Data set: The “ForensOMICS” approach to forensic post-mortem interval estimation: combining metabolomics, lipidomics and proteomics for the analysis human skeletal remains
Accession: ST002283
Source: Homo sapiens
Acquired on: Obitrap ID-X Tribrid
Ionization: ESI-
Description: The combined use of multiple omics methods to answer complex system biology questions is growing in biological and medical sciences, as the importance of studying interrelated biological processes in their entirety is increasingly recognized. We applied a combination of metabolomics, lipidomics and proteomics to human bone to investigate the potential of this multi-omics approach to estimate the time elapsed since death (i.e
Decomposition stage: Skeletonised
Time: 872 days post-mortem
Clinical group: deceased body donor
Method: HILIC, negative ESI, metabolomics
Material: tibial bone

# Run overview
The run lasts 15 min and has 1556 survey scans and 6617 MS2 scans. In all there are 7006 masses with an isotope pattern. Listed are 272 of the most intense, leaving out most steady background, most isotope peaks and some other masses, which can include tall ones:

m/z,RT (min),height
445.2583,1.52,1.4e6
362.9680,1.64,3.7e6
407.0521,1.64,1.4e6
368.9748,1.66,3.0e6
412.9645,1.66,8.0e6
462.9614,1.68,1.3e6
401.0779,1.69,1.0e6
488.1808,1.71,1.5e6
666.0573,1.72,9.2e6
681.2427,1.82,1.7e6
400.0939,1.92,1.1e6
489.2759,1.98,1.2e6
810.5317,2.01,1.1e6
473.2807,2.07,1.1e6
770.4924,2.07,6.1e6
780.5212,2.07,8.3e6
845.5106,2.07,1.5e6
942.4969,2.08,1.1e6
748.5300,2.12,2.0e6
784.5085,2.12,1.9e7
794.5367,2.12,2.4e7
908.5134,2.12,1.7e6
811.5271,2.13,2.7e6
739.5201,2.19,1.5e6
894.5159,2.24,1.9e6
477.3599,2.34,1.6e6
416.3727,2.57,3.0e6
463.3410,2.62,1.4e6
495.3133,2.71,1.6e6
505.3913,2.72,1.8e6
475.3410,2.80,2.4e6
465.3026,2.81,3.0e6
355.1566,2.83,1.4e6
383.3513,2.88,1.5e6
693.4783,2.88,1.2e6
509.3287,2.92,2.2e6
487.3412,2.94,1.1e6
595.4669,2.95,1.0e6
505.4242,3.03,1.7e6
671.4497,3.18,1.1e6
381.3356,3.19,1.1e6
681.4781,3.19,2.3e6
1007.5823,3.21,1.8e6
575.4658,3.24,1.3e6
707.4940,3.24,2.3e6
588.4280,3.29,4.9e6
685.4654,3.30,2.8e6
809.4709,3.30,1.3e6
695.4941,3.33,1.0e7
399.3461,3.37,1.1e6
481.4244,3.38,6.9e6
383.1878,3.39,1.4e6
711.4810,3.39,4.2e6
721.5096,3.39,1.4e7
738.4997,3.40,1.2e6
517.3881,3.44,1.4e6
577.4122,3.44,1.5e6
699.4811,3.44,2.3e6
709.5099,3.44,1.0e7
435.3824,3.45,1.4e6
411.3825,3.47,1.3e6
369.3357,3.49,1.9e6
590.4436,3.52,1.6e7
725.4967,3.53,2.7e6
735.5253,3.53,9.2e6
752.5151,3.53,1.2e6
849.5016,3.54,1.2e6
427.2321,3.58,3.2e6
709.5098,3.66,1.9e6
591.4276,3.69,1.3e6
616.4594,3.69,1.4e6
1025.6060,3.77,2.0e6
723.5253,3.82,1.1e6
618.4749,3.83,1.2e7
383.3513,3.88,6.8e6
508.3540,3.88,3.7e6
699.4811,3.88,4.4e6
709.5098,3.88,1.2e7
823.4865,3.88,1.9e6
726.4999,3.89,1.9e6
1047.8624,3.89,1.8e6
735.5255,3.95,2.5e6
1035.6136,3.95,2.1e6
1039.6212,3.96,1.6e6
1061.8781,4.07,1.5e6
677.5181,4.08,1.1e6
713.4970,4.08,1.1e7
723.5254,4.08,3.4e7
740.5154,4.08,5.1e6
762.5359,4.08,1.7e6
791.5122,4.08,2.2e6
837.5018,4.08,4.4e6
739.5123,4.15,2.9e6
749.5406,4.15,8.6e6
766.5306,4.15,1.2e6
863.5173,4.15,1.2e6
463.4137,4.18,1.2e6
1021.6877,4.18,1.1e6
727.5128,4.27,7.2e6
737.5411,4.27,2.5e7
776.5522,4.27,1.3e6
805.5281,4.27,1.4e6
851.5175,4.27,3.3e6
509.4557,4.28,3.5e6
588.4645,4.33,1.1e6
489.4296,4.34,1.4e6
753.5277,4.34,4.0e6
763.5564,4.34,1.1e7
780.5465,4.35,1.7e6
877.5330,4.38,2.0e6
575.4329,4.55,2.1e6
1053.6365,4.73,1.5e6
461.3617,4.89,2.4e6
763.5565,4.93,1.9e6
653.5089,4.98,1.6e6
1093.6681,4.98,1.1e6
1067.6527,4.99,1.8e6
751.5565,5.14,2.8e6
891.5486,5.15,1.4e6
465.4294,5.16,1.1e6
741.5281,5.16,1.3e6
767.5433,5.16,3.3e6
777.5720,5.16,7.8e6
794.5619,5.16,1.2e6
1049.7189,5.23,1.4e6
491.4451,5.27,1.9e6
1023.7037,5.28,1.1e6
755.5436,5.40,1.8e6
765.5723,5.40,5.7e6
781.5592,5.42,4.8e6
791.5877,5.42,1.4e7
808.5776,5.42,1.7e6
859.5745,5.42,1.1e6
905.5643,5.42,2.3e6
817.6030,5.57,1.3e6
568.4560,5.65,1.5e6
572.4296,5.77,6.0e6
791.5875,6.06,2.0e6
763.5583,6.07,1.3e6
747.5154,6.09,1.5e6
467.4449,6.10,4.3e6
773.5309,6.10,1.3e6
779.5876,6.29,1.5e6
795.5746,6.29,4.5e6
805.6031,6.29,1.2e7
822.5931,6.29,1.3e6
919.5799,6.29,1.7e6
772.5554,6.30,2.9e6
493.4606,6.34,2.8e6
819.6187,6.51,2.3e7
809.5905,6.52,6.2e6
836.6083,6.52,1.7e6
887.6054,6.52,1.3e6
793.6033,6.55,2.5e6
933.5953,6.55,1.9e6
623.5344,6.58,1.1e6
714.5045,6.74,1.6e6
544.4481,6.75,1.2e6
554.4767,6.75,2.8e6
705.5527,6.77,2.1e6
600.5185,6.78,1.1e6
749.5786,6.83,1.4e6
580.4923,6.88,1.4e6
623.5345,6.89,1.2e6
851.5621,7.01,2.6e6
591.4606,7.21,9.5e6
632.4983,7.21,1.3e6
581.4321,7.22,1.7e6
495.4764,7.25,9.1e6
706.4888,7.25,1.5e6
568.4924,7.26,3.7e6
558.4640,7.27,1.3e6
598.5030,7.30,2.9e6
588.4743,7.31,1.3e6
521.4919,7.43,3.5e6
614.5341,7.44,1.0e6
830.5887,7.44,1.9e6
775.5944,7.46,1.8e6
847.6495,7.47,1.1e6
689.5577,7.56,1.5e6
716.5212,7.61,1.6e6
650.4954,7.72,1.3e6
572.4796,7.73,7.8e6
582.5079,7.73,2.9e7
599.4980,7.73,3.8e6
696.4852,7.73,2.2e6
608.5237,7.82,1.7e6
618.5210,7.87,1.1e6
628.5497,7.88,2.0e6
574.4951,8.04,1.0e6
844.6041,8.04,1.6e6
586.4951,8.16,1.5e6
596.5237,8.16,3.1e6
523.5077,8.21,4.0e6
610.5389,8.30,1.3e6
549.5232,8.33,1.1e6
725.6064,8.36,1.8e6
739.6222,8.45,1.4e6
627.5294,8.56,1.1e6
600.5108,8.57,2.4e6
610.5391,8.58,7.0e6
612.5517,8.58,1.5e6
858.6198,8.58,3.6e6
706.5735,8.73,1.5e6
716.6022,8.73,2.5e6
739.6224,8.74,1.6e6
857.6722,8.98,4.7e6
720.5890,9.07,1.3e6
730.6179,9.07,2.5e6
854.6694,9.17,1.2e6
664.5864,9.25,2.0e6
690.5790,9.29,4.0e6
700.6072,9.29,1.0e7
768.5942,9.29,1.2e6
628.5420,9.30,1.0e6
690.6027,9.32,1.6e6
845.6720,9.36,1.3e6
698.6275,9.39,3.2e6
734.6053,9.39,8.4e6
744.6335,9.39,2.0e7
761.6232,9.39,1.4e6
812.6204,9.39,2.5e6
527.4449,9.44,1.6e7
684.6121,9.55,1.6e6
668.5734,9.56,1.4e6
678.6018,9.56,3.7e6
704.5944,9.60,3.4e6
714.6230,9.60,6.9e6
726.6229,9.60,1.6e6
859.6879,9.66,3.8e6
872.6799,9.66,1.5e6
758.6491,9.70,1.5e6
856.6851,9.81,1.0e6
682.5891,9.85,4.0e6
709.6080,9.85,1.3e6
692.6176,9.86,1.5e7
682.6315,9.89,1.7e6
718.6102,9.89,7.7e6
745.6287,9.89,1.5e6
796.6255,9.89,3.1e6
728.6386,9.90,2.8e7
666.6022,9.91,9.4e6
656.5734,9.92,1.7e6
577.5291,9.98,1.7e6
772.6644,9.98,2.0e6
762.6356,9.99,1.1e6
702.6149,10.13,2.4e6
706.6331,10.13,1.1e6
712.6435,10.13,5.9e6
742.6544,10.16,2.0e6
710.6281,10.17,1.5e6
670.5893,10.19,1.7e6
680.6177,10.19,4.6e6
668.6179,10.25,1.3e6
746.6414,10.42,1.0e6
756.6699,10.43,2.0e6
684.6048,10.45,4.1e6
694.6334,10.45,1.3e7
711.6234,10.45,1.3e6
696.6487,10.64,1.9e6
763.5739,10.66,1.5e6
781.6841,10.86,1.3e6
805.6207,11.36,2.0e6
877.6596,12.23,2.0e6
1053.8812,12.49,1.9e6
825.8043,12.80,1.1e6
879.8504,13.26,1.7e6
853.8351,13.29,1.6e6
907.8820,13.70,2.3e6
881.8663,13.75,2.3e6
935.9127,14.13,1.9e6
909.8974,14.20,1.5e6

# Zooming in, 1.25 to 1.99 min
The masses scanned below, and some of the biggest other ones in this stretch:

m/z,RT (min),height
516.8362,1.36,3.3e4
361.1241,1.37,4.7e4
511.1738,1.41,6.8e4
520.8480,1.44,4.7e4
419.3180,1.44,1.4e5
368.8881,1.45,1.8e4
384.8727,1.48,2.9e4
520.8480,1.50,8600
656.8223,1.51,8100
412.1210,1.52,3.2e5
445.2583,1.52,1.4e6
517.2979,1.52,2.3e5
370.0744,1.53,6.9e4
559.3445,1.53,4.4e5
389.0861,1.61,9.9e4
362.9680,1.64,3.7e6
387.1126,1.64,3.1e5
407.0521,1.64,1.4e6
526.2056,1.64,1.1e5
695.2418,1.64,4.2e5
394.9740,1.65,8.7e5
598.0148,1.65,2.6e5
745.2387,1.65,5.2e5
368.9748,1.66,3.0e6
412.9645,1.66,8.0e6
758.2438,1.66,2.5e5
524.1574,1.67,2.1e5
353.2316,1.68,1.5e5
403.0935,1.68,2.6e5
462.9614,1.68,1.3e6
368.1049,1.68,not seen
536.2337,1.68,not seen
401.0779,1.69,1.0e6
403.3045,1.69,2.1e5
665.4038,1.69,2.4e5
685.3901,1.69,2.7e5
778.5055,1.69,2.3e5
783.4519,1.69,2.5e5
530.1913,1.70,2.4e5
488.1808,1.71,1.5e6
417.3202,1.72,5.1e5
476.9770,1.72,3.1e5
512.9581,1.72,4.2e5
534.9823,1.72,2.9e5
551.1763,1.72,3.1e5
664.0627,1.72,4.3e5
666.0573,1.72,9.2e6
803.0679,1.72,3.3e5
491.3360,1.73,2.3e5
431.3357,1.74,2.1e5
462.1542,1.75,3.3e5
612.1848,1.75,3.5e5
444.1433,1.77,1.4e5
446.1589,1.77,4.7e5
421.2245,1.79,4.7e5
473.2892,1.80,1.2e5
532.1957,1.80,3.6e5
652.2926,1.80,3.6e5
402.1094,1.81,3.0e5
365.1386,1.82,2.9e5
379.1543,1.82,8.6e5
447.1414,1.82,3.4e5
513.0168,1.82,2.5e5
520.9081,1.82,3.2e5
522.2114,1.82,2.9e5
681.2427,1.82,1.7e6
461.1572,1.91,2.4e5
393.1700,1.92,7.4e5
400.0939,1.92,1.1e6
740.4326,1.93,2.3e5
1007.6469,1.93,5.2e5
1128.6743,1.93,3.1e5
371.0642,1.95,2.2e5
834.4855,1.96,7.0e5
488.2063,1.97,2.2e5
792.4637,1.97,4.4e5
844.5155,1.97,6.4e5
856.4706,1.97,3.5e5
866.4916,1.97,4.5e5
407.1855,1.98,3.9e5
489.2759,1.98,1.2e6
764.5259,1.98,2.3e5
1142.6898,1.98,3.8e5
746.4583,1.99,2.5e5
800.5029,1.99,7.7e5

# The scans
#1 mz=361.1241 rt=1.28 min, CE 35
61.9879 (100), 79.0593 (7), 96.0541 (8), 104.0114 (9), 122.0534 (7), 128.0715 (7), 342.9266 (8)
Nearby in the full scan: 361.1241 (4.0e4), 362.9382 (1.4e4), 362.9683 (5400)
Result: Tentative formulas, best first: C14H21N2O9- 0.51. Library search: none.

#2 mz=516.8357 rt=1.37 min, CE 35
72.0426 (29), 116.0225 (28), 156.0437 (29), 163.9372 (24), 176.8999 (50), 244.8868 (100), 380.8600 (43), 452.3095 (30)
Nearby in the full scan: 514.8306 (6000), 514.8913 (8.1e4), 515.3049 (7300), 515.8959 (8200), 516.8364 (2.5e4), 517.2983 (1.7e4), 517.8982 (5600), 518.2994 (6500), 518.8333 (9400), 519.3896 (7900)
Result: Likely inorganic or metal-containing ion. This scan alone may not settle the call.

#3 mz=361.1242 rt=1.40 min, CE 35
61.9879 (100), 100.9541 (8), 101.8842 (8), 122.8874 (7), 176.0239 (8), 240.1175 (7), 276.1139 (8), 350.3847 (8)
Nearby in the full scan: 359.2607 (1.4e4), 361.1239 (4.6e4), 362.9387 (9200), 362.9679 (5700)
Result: Tentative formulas, best first: C14H21N2O9- 0.18. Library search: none.

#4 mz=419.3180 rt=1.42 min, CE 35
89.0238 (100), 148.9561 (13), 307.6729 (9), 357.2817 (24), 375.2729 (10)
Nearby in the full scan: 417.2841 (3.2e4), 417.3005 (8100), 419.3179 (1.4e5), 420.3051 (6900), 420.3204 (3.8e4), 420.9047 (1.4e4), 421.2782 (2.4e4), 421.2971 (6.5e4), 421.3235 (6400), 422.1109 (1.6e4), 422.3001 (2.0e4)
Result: Tentative formulas, best first: C23H47O4S- 0.10. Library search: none.

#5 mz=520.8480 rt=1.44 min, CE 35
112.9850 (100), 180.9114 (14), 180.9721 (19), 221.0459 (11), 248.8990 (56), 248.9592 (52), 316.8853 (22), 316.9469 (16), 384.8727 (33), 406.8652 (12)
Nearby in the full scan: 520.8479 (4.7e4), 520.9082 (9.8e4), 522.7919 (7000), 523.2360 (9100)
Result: Likely inorganic or metal-containing ion. The spectrum may be mixed.

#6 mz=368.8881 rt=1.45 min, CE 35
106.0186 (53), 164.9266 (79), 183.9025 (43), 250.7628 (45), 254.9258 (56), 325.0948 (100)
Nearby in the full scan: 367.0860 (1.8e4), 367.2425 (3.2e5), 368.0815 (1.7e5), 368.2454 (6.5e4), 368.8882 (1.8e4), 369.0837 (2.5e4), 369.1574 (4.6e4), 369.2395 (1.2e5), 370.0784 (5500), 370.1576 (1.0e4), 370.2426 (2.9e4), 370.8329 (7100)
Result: Likely inorganic or metal-containing ion. The spectrum may be mixed.

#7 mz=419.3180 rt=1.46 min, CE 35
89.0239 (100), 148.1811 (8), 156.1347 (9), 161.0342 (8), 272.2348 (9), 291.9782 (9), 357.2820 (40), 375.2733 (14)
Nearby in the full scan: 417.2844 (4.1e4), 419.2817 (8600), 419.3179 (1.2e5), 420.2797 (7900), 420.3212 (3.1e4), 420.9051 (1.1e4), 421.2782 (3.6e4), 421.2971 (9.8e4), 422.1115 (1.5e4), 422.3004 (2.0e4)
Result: Tentative formulas, best first: C23H47O4S- 0.09. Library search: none.

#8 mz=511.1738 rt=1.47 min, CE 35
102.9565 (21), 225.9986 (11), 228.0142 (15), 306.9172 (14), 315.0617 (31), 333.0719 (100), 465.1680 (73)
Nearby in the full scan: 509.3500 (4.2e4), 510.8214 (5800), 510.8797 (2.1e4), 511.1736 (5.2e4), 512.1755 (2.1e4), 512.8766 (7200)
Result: Mass differences fit CH2O2 to 465.1680. Tentative formulas, best first: C23H31N2O9S- 0.78. Under C23H31N2O9S-: assigned ions: 465.1680 C22H29N2O7S-, 333.0719 C15H13N2O7-, 228.0142 C8H6NO7-. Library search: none.

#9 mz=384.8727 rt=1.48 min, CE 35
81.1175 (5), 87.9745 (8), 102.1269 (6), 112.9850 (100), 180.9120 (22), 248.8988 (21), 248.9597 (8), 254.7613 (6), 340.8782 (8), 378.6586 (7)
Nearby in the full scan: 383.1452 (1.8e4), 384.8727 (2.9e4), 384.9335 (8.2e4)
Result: Likely inorganic or metal-containing ion. The spectrum may be mixed.

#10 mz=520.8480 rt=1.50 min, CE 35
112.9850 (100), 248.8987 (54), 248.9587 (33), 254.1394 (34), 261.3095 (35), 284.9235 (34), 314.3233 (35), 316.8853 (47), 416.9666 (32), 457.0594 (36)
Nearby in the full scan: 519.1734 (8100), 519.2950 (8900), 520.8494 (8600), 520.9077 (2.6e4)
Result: Likely inorganic or metal-containing ion. This scan alone may not settle the call. The spectrum may be mixed.

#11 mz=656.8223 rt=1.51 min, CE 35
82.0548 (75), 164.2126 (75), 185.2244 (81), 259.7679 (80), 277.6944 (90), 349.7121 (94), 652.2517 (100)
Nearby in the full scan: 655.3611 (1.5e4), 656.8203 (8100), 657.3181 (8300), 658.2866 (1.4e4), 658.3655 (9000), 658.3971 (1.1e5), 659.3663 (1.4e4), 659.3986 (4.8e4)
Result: Likely inorganic or metal-containing ion. This scan alone may not settle the call. The spectrum may be mixed.

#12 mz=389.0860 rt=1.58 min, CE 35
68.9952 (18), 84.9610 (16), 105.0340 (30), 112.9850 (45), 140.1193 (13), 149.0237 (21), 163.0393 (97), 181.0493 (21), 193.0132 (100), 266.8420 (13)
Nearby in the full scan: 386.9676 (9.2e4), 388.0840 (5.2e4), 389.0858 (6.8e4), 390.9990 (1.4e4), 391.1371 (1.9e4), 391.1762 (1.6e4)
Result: Ion formula probably C19H17O9-.
Annotated peaks: 193.0132 = C9H5O5-; 181.0493 = C9H9O4-; 163.0393 = C9H7O3-; 149.0237 = C8H5O3-; 105.0340 = C7H5O-
Possible structures for C19H18O9 [M-H]- (probability): COC(=O)c1c(C)cc(OC(=O)c2c(C)c(O)c(O)c(C=O)c2O)c(C)c1O 39%; Cladonioidesin, COC(=O)c1c(C)cc(OC(=O)c2c(C)cc(O)c(C(=O)O)c2O)c(C)c1O 4%; none of these 57%

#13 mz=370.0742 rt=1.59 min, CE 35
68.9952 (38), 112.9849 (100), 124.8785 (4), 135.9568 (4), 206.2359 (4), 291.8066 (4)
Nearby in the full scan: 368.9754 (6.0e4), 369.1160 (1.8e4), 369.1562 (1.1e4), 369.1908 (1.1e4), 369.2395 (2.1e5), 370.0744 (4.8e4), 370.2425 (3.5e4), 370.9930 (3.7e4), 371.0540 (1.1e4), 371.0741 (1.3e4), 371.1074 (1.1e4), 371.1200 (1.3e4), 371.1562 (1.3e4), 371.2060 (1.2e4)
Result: Likely inorganic or metal-containing ion.

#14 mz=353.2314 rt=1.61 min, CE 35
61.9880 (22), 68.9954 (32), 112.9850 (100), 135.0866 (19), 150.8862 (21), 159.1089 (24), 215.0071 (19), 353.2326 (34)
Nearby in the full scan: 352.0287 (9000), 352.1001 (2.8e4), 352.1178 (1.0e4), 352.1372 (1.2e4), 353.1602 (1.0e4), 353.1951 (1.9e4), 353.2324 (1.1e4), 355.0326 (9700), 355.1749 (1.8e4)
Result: The ion is C20H33O5-. This scan alone may not settle the call. Much of the strong signal is not assigned to this ion. The spectrum may be mixed.

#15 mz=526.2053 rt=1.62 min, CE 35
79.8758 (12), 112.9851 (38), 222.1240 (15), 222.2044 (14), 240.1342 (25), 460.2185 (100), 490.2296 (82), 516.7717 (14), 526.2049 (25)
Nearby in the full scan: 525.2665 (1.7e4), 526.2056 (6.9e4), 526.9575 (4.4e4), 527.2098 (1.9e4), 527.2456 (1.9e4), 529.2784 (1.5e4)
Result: Ion C23H33ClN5O7-, likely [M+Cl]- of C23H33N5O7; structure open.
Annotated peaks: 526.2049 = C23H33ClN5O7- precursor; 490.2296 = C23H32N5O7-; 460.2185 = C22H30N5O6-; 240.1342 = C11H18N3O3-; 222.1240 = C11H16N3O2-

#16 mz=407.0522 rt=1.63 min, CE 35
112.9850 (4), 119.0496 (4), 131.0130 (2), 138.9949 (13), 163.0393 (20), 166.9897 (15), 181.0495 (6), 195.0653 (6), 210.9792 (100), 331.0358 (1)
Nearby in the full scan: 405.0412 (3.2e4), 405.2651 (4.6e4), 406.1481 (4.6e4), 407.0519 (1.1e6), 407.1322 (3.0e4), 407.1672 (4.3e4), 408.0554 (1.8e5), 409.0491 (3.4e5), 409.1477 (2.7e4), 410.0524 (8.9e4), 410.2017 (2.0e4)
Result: Ion C19H16ClO8-, likely [M-H]- of C19H17ClO8; structure open. Class: Depsides and depsidones.
Annotated peaks: 210.9792 = C9H4ClO4-; 195.0653 = C10H11O4-; 181.0495 = C9H9O4-; 166.9897 = C8H4ClO2-; 163.0393 = C9H7O3-; 138.9949 = C7H4ClO-; 119.0496 = C8H7O-

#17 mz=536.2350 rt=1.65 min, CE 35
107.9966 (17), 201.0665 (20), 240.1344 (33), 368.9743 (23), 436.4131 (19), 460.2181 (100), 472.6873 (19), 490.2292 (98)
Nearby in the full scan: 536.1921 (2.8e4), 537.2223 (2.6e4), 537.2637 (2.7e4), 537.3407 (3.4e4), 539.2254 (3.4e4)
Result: The ion is C24H34N5O9-. Class: Polypeptides.
Annotated peaks: 490.2292 = C23H32N5O7-; 460.2181 = C22H30N5O6-; 240.1344 = C11H18N3O3-; 201.0665 = C11H9N2O2-; 107.9966 = C4N2O2-•

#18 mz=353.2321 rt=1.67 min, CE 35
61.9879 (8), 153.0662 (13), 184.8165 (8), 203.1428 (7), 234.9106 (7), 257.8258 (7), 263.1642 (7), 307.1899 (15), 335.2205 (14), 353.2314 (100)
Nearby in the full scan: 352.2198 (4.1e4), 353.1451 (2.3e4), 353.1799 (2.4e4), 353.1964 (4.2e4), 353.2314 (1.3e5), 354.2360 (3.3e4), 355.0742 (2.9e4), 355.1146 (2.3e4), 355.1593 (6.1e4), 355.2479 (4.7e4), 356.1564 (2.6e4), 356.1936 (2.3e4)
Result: Ion formula probably C20H33O5-.

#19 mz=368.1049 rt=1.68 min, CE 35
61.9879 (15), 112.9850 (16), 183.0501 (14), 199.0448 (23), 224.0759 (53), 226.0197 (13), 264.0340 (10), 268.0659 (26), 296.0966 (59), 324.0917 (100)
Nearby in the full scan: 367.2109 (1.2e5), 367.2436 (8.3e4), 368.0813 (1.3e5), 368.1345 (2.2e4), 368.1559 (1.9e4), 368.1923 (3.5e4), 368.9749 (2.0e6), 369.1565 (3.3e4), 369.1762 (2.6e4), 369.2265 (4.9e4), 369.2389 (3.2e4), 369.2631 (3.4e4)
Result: Tentative formulas, best first: C18H20ClFNO4- 0.19. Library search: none.

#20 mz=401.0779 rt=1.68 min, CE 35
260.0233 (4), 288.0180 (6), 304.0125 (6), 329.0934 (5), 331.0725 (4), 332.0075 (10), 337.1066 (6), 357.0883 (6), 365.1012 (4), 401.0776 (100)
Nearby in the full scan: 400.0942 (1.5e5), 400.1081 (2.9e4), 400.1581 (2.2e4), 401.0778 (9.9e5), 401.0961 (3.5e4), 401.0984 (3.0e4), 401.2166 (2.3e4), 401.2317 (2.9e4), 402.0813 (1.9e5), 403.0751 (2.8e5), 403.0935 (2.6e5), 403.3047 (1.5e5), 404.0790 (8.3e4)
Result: Ion C21H18ClO6-, likely [M-H]- of C21H19ClO6; structure open.
Annotated peaks: 401.0776 = C21H18ClO6- precursor; 365.1012 = C21H17O6-; 357.0883 = C20H18ClO4-; 337.1066 = C20H17O5-; 332.0075 = C16H9ClO6-•; 331.0725 = C18H16ClO4-; 329.0934 = C19H18ClO3-; 304.0125 = C15H9ClO5-•; 288.0180 = C15H9ClO4-•; 260.0233 = C14H9ClO3-•

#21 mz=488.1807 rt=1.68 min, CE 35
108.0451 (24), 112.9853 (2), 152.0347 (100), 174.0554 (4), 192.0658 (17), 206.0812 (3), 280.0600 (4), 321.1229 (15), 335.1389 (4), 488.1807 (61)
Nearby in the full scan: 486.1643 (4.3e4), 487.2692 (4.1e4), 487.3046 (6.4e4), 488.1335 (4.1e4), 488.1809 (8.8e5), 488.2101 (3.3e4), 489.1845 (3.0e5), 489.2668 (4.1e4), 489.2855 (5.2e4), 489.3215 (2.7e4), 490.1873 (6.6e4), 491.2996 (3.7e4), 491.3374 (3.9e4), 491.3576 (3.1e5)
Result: Ion C27H26N3O6-, likely [M-H]- of C27H27N3O6; structure open.
Annotated peaks: 488.1807 = C27H26N3O6- precursor; 335.1389 = C20H19N2O3-; 321.1229 = C19H17N2O3-; 192.0658 = C10H10NO3-; 152.0347 = C7H6NO3-; 108.0451 = C6H6NO-

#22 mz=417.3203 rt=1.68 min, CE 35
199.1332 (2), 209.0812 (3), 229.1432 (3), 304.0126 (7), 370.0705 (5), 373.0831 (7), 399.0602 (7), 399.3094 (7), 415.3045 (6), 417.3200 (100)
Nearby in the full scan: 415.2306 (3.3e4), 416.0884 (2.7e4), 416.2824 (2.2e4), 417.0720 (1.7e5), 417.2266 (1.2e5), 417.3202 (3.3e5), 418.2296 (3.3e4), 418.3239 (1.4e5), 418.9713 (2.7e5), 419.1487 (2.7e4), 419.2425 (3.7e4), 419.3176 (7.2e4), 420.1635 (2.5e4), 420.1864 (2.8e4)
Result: Ion formula probably C23H45O6-.

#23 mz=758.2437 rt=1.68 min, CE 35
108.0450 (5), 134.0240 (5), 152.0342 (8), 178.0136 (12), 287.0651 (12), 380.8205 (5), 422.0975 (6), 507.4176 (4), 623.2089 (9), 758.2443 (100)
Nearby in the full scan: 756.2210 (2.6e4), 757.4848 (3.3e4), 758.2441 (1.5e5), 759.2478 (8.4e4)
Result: No confident formula. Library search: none.

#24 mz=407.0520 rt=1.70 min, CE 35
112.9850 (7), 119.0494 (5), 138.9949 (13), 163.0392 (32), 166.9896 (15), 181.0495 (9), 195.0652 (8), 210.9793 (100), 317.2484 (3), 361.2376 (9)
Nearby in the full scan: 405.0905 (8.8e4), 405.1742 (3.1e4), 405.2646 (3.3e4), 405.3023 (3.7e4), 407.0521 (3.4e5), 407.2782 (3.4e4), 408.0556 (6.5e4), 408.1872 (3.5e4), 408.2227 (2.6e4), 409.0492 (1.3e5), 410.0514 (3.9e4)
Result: Ion C19H16ClO8-, likely [M-H]- of C19H17ClO8; structure open. Class: Depsides and depsidones.
Annotated peaks: 210.9793 = C9H4ClO4-; 195.0652 = C10H11O4-; 181.0495 = C9H9O4-; 166.9896 = C8H4ClO2-; 163.0392 = C9H7O3-; 138.9949 = C7H4ClO-; 119.0494 = C8H7O-

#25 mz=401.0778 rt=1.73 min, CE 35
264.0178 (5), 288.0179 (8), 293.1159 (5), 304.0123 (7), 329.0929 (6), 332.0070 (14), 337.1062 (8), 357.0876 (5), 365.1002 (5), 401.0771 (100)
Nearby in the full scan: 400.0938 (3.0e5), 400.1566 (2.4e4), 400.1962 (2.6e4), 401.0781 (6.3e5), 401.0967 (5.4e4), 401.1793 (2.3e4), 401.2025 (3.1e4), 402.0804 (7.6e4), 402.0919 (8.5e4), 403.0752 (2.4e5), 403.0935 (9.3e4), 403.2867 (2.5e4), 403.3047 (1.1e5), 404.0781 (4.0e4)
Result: Ion C21H18ClO6-, likely [M-H]- of C21H19ClO6; structure open.
Annotated peaks: 401.0771 = C21H18ClO6- precursor; 365.1002 = C21H17O6-; 357.0876 = C20H18ClO4-; 337.1062 = C20H17O5-; 332.0070 = C16H9ClO6-•; 329.0929 = C19H18ClO3-; 304.0123 = C15H9ClO5-•; 293.1159 = C19H17O3-; 288.0179 = C15H9ClO4-•; 264.0178 = C13H9ClO4-•

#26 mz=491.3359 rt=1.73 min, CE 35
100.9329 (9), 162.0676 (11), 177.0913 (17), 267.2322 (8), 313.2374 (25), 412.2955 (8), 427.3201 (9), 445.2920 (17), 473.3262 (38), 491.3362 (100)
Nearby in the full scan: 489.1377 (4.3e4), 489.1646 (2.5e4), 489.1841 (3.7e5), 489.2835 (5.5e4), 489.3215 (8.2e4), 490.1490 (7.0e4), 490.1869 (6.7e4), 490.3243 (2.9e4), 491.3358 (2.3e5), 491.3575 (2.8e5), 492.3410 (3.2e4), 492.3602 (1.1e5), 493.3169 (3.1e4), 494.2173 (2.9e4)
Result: Ion formula probably C29H47O6-. The spectrum may be mixed.

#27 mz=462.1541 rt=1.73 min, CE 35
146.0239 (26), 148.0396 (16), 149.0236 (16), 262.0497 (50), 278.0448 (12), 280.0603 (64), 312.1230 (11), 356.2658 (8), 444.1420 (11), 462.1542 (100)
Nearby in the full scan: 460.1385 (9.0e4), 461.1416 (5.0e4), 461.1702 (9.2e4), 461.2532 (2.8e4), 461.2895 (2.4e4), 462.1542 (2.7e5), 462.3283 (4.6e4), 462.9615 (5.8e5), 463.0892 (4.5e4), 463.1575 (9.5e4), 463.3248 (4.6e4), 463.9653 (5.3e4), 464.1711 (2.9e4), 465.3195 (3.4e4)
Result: Ion formula probably C26H24NO7-.
Annotated peaks: 462.1542 = C26H24NO7- precursor; 444.1420 = C26H22NO6-; 312.1230 = C18H18NO4-; 280.0603 = C16H10NO4-; 149.0236 = C8H5O3-; 148.0396 = C8H6NO2-

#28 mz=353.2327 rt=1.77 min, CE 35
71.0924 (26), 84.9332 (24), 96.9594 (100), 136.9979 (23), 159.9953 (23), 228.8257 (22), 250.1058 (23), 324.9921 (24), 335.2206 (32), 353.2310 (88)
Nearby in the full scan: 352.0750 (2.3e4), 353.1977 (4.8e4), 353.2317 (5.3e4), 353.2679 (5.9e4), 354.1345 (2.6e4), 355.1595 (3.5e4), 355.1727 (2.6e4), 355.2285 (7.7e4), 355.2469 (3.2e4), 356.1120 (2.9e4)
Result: The ion is C20H33O5-. This scan alone may not settle the call. The spectrum may be mixed.

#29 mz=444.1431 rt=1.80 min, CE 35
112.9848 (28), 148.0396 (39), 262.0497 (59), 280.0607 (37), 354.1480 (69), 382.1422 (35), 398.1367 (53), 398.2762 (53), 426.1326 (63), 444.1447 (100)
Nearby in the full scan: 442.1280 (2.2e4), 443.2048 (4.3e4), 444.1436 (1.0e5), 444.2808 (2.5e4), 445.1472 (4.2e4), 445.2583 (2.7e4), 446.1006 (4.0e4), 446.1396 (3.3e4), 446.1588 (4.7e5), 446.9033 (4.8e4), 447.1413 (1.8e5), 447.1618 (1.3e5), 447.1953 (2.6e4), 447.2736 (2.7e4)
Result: Comes out with scan 27, whose fragments include this mass, so it may be a piece broken off in the ion source. Without that clue: Ion formula probably C26H22NO6-. This ion alone may not settle the call.
Annotated peaks: 444.1447 = C26H22NO6- precursor; 426.1326 = C26H20NO5-; 398.1367 = C25H20NO4-; 382.1422 = C25H20NO3-; 354.1480 = C24H20NO2-; 280.0607 = C16H10NO4-; 148.0396 = C8H6NO2-

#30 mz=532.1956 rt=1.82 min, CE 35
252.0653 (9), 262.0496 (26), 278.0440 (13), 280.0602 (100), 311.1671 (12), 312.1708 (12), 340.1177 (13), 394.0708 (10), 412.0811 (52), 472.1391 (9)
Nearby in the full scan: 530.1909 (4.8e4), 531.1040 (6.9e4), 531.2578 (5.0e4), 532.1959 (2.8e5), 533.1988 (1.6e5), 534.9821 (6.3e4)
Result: No confident formula. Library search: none.

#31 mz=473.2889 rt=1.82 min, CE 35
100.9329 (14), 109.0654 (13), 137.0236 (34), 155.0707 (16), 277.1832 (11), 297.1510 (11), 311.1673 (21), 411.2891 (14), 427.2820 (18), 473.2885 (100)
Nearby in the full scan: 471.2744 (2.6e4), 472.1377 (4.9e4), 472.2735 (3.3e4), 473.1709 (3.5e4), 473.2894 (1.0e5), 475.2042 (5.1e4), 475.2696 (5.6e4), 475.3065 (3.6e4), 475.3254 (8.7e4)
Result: Mass differences fit CH2O2 to 427.2820. No confident formula. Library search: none.

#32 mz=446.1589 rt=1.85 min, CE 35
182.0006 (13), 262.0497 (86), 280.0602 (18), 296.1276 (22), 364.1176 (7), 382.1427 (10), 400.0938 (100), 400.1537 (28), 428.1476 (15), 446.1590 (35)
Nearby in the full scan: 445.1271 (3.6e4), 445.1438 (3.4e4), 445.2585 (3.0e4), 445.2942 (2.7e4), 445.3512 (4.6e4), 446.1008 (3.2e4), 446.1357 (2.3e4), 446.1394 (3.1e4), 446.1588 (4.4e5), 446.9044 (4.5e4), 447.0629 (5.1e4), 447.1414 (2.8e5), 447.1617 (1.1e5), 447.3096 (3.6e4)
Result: Ion formula probably C26H24NO6-.
Annotated peaks: 446.1590 = C26H24NO6- precursor; 428.1476 = C26H22NO5-; 400.1537 = C25H22NO4-; 400.0938 = C24H16O6-•; 382.1427 = C25H20NO3-; 364.1176 = C21H18NO5-; 296.1276 = C18H18NO3-; 280.0602 = C16H10NO4-

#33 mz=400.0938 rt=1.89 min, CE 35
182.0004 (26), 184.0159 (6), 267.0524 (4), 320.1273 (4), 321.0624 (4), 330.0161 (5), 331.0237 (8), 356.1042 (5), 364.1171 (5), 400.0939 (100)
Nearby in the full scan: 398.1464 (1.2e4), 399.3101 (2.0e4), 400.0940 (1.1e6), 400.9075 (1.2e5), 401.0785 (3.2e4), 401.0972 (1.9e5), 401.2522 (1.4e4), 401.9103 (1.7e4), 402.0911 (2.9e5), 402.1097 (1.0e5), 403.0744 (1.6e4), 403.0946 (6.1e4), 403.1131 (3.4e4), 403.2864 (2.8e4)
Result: Ion C21H19ClNO5-, likely [M-H]- of C21H20ClNO5; structure open.
Annotated peaks: 400.0939 = C21H19ClNO5- precursor; 364.1171 = C21H18NO5-; 356.1042 = C20H19ClNO3-; 331.0237 = C16H10ClNO5-•; 330.0161 = C16H9ClNO5-; 320.1273 = C20H18NO3-; 267.0524 = C15H9NO4-•; 184.0159 = C8H7ClNO2-; 182.0004 = C8H5ClNO2-

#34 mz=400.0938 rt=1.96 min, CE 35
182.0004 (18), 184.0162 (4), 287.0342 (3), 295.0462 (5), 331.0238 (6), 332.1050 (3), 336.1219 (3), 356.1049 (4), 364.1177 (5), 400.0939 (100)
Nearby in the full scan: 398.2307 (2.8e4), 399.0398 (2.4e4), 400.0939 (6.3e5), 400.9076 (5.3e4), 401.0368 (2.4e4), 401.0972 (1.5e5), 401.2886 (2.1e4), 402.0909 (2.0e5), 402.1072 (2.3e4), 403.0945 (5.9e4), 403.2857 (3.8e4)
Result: Ion C21H19ClNO5-, likely [M-H]- of C21H20ClNO5; structure open.
Annotated peaks: 400.0939 = C21H19ClNO5- precursor; 364.1177 = C21H18NO5-; 356.1049 = C20H19ClNO3-; 336.1219 = C20H18NO4-; 331.0238 = C16H10ClNO5-•; 295.0462 = C16H9NO5-•; 287.0342 = C15H10ClNO3-•; 184.0162 = C8H7ClNO2-; 182.0004 = C8H5ClNO2-

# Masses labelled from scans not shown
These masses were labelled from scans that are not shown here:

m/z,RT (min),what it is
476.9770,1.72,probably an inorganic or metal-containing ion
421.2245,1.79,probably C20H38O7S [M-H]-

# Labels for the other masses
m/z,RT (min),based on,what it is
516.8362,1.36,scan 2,probably an inorganic or metal-containing ion
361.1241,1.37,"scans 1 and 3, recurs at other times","not assigned (perhaps background, or a peak's tail)"
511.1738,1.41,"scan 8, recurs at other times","not assigned (perhaps background, or a peak's tail)"
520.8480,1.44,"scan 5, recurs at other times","probably an inorganic or metal-containing ion (perhaps background, or a peak's tail)"
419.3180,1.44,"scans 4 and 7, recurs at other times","not assigned (perhaps background, or a peak's tail)"
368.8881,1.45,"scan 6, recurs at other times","probably an inorganic or metal-containing ion (perhaps background, or a peak's tail)"
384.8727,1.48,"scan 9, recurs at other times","probably an inorganic or metal-containing ion (perhaps background, or a peak's tail)"
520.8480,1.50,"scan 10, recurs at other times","probably an inorganic or metal-containing ion (perhaps background, or a peak's tail)"
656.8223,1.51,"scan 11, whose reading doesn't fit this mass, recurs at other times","not assigned (perhaps background, or a peak's tail)"
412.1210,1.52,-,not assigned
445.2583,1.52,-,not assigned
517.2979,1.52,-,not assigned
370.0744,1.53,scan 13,probably an inorganic or metal-containing ion
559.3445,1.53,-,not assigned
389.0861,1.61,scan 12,tentatively C19H17O9-
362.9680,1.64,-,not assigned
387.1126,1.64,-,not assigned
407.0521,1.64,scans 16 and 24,probably C19H17ClO8 [M-H]-
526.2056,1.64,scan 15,probably C23H33N5O7 [M+Cl]-
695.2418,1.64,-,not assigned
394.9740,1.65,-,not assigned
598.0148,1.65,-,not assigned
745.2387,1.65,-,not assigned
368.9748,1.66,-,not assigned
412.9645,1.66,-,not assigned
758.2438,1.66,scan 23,not assigned
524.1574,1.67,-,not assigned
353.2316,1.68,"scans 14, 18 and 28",probably C20H33O5- (the spectrum may be mixed)
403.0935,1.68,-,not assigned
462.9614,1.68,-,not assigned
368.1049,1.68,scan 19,not assigned
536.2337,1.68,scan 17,"C24H34N5O9- (not in the survey scan, so doubtful)"
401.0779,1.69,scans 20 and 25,probably C21H19ClO6 [M-H]-
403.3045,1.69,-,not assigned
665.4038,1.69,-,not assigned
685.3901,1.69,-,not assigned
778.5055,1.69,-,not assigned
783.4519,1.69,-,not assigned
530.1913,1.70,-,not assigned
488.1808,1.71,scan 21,probably C27H27N3O6 [M-H]-
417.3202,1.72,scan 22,tentatively C23H45O6-
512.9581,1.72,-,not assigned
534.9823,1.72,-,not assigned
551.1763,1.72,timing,probably [M+NO3]- of the molecule that gives 488.1808 (C27H27N3O6)
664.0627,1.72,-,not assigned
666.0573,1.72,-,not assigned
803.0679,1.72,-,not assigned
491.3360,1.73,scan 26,tentatively C29H47O6- (the spectrum may be mixed)
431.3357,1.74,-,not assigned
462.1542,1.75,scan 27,tentatively C26H24NO7-
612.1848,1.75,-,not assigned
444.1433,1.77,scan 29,tentatively C26H22NO6-
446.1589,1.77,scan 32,tentatively C26H24NO6-
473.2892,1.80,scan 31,not assigned
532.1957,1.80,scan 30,not assigned
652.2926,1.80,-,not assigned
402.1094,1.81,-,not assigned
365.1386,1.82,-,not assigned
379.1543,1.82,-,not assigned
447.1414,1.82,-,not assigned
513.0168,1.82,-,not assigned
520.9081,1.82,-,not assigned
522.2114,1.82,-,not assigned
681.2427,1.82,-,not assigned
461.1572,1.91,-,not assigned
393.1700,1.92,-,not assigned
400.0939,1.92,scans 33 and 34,probably C21H20ClNO5 [M-H]-
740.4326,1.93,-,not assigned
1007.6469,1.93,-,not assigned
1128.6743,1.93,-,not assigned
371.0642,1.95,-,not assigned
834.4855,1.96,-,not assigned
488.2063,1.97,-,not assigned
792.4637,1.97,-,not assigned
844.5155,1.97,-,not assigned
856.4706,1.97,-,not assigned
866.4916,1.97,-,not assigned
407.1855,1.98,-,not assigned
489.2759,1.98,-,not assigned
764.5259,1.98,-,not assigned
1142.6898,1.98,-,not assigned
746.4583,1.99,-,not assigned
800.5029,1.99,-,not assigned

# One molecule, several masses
- At 1.71 min, 2 masses probably come from one molecule, C27H27N3O6: 488.1808 [M-H]- and 551.1763 [M+NO3]-.